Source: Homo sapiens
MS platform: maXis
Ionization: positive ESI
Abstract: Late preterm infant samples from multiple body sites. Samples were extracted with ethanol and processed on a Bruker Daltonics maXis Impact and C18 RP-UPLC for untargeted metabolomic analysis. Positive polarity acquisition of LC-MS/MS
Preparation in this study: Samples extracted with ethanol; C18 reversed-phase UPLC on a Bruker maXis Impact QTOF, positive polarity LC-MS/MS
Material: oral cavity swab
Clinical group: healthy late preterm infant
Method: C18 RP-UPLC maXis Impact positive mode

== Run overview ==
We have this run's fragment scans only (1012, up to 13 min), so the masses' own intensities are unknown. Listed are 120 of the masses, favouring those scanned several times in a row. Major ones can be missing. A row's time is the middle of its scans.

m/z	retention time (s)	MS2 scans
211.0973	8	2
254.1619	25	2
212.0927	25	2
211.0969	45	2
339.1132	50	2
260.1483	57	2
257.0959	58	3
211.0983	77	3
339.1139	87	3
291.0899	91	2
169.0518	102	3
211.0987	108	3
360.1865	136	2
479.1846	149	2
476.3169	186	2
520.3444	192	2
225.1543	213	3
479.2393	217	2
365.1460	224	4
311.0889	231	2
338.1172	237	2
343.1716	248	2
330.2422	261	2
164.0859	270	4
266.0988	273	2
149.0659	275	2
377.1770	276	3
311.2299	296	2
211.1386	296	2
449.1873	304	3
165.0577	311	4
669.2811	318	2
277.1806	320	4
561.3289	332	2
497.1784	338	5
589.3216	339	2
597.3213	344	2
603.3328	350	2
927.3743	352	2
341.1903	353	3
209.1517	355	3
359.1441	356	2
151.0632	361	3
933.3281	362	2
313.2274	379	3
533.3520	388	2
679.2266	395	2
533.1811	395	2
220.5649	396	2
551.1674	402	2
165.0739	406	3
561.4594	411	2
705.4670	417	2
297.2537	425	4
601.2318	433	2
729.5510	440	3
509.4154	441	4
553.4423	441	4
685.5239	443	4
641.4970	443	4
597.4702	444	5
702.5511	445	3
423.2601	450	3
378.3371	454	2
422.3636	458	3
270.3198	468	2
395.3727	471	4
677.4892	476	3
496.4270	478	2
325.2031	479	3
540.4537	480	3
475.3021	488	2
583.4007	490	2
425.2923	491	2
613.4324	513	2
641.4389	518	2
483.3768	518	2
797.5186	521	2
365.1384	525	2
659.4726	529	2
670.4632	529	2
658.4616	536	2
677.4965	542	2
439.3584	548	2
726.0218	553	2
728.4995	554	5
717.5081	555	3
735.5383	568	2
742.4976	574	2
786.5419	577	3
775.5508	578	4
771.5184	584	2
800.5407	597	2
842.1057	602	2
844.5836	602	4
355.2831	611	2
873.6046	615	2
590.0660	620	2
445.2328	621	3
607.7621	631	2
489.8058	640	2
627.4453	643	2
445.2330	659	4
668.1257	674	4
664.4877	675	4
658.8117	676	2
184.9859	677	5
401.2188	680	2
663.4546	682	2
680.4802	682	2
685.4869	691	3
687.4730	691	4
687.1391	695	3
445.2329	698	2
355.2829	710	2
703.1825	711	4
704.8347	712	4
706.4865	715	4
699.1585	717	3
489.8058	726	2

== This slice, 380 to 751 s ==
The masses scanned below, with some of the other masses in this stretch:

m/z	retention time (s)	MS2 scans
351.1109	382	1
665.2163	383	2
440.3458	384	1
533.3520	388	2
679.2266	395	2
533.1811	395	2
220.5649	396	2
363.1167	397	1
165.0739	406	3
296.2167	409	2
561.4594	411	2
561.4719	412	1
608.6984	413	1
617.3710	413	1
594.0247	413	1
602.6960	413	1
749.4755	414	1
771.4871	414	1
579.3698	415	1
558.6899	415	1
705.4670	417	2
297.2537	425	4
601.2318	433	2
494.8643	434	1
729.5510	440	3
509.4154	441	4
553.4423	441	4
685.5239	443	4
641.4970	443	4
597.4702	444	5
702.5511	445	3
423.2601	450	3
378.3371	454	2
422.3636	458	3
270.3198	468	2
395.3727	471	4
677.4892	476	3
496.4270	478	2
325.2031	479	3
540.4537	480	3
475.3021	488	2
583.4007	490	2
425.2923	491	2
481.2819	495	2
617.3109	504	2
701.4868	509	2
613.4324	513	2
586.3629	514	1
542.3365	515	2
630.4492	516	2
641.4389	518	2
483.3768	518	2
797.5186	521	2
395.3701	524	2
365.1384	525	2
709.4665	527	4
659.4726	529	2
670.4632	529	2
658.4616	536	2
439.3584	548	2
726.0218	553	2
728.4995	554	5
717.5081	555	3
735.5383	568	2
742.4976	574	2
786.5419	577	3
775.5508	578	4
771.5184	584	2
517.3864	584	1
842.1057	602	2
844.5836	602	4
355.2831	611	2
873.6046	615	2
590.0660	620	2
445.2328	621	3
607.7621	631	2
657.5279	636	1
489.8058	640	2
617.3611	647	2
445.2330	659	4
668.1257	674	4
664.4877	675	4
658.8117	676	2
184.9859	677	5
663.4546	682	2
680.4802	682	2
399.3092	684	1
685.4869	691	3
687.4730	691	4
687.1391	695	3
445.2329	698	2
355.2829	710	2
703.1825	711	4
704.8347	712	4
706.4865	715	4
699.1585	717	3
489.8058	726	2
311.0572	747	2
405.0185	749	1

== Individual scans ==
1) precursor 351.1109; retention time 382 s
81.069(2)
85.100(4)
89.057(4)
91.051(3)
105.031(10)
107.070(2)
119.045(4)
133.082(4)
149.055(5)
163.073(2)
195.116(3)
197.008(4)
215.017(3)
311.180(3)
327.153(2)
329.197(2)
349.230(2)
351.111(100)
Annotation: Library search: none. No formula scored well. Low-mass fragments fit 107.070 C4H11O3+, 85.100 C6H13+.

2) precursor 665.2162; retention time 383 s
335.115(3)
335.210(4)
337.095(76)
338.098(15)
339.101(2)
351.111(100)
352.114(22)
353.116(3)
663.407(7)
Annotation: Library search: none. Formula candidates: C42H33O8+ 0.11.

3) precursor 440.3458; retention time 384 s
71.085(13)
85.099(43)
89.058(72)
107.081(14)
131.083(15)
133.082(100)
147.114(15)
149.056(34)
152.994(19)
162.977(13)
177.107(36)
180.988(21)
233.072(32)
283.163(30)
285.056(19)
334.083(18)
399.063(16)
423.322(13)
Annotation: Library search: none. No formula scored well. Losses from the precursor: NH3 to 423.322. Low-mass fragments fit 71.085 C5H11+.

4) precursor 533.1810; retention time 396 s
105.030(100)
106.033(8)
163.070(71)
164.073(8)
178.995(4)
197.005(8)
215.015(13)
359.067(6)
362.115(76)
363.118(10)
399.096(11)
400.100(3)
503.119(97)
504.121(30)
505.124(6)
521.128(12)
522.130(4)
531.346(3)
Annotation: Best ion formula, uncertain: C30H29O9+. This ion alone may not settle the call. Some main peaks are unassigned, so the spectrum may be mixed.

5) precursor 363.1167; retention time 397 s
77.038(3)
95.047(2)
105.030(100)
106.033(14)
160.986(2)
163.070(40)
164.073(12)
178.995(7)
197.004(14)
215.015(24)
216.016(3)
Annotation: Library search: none. Formula candidates: C18H17F2N2O4+ 0.10.

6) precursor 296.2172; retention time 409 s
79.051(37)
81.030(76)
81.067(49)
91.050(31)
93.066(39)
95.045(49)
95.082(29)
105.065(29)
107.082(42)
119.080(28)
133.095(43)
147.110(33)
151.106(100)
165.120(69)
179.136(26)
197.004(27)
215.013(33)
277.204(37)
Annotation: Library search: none. No formula scored well. Low-mass fragments fit 119.080 C4H11N2O2+.

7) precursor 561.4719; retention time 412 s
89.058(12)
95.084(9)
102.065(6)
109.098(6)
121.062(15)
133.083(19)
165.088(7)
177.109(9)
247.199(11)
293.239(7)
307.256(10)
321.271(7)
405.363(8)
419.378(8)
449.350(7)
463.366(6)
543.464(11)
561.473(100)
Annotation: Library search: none. No formula scored well. Losses from the precursor: H2O to 543.464.

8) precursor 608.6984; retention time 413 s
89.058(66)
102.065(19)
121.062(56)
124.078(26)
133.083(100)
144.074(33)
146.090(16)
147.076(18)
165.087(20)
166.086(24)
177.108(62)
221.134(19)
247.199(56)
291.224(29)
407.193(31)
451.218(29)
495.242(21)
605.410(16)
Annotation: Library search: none. No formula scored well.

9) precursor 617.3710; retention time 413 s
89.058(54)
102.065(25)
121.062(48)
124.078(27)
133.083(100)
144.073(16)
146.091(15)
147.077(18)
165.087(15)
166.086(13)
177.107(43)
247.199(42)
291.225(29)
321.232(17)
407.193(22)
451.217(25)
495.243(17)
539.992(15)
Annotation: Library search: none. No formula scored well. Low-mass fragments fit 146.091 C5H12N3O2+, 124.078 C7H10NO+.

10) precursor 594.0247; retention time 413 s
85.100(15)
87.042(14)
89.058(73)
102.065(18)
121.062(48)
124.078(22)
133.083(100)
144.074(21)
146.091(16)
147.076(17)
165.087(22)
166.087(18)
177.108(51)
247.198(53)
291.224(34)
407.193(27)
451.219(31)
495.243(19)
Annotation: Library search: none. No formula scored well. Low-mass fragments fit 124.078 C7H10NO+, 89.058 C4H9O2+, 87.042 C4H7O2+, 85.100 C6H13+. Commonly read as 89.058 (polyethylene glycol unit), though other structures fit.

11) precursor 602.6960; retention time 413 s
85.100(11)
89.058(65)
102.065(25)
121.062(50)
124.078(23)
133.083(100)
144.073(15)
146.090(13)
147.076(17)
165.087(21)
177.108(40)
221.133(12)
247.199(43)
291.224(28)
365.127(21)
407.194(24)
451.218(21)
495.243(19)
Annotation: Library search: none. No formula scored well. Low-mass fragments fit 85.100 C6H13+.

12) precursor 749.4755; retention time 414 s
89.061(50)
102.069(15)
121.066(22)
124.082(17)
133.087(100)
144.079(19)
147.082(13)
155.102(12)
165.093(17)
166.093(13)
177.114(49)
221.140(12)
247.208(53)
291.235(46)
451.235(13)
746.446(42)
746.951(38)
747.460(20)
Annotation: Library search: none. No formula scored well. Low-mass fragments fit 89.061 C4H9O2+. Commonly read as 89.061 (polyethylene glycol unit), though other structures fit.

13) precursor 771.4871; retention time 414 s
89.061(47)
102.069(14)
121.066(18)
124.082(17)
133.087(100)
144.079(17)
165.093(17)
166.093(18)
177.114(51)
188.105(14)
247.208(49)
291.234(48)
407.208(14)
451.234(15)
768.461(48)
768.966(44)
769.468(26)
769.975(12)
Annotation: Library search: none. No formula scored well. Low-mass fragments fit 89.061 C4H9O2+. Commonly read as 89.061 (polyethylene glycol unit), though other structures fit.

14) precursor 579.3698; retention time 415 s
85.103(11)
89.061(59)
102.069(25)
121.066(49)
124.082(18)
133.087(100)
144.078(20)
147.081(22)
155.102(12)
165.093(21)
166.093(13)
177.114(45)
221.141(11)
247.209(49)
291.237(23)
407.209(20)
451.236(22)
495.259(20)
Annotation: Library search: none. No formula scored well. Low-mass fragments fit 89.061 C4H9O2+, 85.103 C6H13+. Commonly read as 89.061 (polyethylene glycol unit), though other structures fit.

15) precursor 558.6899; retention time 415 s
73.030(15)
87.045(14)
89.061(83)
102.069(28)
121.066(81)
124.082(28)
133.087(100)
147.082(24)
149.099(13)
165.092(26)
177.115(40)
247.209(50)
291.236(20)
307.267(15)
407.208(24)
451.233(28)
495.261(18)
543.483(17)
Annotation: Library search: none. No formula scored well. Low-mass fragments fit 89.061 C4H9O2+, 87.045 C4H7O2+, 73.030 C3H5O2+. Commonly read as 89.061 (polyethylene glycol unit), though other structures fit.

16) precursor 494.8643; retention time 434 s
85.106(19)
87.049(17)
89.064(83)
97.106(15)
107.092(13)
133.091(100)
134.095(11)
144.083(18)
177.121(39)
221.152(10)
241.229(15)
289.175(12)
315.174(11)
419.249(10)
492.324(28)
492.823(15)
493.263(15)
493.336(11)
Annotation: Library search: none. No formula scored well.

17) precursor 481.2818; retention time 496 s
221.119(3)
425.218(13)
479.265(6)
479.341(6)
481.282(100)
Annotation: Best ion formula, uncertain: C32H37N2O2+. A better scan would help confirm this.

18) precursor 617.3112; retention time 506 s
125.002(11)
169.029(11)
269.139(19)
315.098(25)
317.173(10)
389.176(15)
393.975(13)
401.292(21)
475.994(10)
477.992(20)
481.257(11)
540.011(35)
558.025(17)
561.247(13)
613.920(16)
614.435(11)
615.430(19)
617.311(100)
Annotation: Best ion formula, uncertain: C28H51NaO11P+.

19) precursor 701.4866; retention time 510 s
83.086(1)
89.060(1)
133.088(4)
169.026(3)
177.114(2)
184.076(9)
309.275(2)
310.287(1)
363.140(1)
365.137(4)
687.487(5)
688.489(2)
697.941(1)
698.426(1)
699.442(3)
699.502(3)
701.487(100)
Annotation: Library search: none. No formula scored well. Low-mass fragments fit 89.060 C4H9O2+, 83.086 C6H11+.

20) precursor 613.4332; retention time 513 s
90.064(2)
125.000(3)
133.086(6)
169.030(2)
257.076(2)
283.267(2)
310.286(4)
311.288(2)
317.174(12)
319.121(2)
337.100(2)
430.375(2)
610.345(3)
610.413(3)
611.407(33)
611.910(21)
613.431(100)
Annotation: Composition C32H62NaO9+; not identified further. This ion alone may not settle the call.

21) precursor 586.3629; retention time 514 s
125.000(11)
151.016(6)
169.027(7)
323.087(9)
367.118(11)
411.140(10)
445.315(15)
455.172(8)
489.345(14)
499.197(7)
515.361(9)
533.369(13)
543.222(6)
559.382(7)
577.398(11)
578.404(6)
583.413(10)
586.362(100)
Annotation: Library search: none. No formula scored well.

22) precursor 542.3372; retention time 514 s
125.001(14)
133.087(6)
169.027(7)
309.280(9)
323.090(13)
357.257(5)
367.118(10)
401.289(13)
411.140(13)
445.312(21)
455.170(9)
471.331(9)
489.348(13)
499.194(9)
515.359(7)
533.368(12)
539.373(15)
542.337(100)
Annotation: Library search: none. No formula scored well.

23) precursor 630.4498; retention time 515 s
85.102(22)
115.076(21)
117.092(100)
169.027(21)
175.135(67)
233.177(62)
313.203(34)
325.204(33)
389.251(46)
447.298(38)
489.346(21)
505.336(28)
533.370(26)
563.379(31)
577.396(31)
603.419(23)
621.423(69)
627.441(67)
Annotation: Best ion formula, uncertain: C32H65NNaO9+. This ion alone may not settle the call. (p = 0.70).
Assigned peaks: m/z 325.204 C18H29O5+; m/z 175.135 C9H19O3+; m/z 117.092 C6H13O2+; m/z 115.076 C6H11O2+; m/z 85.102 C6H13+

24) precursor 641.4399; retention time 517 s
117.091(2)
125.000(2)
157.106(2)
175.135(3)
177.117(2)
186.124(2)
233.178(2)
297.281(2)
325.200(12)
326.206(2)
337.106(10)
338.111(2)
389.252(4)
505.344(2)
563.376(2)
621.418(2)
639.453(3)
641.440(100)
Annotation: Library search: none. No formula scored well.

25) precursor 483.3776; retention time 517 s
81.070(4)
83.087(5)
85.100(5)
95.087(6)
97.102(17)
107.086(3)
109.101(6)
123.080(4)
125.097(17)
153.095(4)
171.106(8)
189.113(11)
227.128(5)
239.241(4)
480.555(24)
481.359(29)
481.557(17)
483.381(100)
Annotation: Best ion formula, uncertain: C30H52NaO3+. A better scan would help confirm this.

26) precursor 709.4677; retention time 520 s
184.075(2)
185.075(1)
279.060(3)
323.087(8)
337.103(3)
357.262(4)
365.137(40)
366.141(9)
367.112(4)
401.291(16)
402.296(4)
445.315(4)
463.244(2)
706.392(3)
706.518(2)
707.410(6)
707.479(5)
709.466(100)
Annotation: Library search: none. Formula candidates: C43H65O8+ 0.12.

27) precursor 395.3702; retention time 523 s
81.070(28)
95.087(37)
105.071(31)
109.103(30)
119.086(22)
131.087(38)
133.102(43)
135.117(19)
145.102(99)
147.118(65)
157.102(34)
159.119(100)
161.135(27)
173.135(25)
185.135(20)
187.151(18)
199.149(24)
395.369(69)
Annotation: C29H47+; most likely C29H50O2 as [M+H-2H2O]+. No structure assigned. (p = 0.89). Class: Steroids and steroid derivatives.
Assigned peaks: m/z 395.369 C29H47+ (precursor); m/z 199.149 C15H19+ (C14H28 lost); m/z 185.135 C14H17+; m/z 159.119 C12H15+; m/z 157.102 C12H13+; m/z 147.118 C11H15+; m/z 145.102 C11H13+; m/z 135.117 C10H15+; m/z 133.102 C10H13+; m/z 131.087 C10H11+; m/z 119.086 C9H11+; m/z 109.103 C8H13+; m/z 105.071 C8H9+; m/z 95.087 C7H11+; m/z 81.070 C6H9+

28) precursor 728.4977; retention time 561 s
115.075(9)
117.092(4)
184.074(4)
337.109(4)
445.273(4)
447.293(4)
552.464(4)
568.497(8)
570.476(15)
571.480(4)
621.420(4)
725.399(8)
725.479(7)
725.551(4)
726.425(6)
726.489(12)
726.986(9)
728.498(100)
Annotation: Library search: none. No formula scored well. Losses from the precursor: C6H8O6 to 552.464.

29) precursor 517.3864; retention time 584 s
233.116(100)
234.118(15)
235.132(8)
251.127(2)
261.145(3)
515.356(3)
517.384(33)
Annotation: C30H54NaO5+; most likely C30H54O5 as [M+Na]+. No structure assigned. (p = 0.88)

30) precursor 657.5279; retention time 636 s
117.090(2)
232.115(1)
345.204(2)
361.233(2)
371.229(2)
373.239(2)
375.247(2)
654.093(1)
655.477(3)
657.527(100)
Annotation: Best ion formula, uncertain: C36H74NaO8+. This ion alone may not settle the call.

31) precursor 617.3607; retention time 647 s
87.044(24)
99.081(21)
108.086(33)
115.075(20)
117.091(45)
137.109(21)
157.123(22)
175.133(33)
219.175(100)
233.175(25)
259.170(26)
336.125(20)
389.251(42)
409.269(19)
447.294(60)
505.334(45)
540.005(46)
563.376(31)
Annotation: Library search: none. No formula scored well. Low-mass fragments fit 137.109 C8H13N2+, 87.044 C4H7O2+.

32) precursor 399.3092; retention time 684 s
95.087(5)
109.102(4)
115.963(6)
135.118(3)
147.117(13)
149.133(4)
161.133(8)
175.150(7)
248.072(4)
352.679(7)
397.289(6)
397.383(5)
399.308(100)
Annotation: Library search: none. Formula candidates: C23H43O5+ 0.38; C30H39+ 0.27. Low-mass fragments fit 135.118 C10H15+, 95.087 C7H11+.

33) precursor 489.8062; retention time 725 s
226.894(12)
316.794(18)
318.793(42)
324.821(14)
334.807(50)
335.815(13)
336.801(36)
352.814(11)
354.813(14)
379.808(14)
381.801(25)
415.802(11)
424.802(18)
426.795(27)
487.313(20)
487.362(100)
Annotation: Reads as inorganic or metal-containing ion. (p = 0.80)

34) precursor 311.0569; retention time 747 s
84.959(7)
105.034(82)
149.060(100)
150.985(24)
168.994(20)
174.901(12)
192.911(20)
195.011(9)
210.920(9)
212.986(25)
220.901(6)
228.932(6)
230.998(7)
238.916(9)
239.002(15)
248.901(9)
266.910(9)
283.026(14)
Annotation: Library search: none. Formula candidates: C14H15O6S+ 0.21. Losses from the precursor: C2H4 to 283.026.

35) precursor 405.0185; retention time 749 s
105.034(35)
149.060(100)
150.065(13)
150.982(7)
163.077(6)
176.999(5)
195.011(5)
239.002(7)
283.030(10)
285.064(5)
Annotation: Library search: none. Formula candidates: C12H13N4O8S2+ 0.23.

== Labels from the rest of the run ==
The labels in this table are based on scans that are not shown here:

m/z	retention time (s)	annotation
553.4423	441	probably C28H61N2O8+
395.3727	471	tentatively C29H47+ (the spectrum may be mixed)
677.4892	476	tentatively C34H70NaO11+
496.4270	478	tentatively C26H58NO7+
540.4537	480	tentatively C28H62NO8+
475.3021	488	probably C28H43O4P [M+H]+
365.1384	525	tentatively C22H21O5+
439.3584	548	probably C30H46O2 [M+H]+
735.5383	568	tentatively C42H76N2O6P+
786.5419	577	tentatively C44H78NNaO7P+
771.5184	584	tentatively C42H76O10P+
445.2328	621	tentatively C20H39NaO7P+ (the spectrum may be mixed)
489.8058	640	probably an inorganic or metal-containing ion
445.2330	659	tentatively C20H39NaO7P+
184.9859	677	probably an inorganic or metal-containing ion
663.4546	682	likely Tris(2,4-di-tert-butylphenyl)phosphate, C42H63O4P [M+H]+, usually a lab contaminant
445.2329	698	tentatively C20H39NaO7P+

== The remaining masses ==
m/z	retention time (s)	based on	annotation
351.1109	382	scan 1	unknown
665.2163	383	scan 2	unknown
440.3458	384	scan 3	unknown
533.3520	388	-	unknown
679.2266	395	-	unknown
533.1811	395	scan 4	tentatively C30H29O9+ (the spectrum may be mixed)
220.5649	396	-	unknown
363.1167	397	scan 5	unknown
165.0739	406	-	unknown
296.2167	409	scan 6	unknown
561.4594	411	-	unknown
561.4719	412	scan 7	unknown
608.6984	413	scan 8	unknown
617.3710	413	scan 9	unknown
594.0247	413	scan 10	unknown
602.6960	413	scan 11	unknown
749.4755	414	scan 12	unknown
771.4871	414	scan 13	unknown
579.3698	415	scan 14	unknown
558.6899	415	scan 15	unknown
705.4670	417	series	likely a PEG-type polymer or detergent, in a series 44.026 Da apart in neutral mass
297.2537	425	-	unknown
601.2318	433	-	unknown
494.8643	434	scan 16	unknown
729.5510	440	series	likely a PEG-type polymer or detergent, in a series 44.026 Da apart in neutral mass
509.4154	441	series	likely a PEG-type polymer or detergent, in a series 44.026 Da apart in neutral mass
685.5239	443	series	likely a PEG-type polymer or detergent, in a series 44.026 Da apart in neutral mass
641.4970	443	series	likely a PEG-type polymer or detergent, in a series 44.026 Da apart in neutral mass
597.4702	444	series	likely a PEG-type polymer or detergent, in a series 44.026 Da apart in neutral mass
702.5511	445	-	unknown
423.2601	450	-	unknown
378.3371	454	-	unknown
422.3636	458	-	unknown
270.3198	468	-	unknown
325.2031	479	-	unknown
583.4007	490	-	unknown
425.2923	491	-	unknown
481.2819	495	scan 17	tentatively C32H37N2O2+
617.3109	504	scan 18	tentatively C28H51NaO11P+
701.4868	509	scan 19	unknown
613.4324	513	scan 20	probably C32H62NaO9+
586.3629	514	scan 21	unknown
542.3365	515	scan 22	unknown
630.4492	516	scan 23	tentatively C32H65NNaO9+
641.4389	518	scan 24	unknown
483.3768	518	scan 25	tentatively C30H52NaO3+
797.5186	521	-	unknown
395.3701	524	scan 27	probably C29H50O2 [M+H-2H2O]+
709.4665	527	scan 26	unknown
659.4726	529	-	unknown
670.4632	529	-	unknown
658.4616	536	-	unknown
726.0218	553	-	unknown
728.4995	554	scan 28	unknown
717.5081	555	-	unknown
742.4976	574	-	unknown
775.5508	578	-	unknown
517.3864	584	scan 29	probably C30H54O5 [M+Na]+
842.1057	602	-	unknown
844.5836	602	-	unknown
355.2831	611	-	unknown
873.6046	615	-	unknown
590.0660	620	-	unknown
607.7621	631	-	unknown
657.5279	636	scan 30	tentatively C36H74NaO8+
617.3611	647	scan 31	unknown
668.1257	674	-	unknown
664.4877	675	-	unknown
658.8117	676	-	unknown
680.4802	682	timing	probably [M+NH4]+ of the molecule that gives 663.4546 (likely Tris(2,4-di-tert-butylphenyl)phosphate), usually a lab contaminant
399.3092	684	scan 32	unknown
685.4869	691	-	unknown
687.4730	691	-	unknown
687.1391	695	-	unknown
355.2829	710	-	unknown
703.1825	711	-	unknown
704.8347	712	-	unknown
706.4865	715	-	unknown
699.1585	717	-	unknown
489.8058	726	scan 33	probably an inorganic or metal-containing ion
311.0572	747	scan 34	unknown
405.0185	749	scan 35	unknown

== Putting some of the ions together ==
- At 682 s, 2 masses probably come from one molecule, likely Tris(2,4-di-tert-butylphenyl)phosphate (C42H63O4P), usually a lab contaminant: 663.4546 [M+H]+ and 680.4802 [M+NH4]+.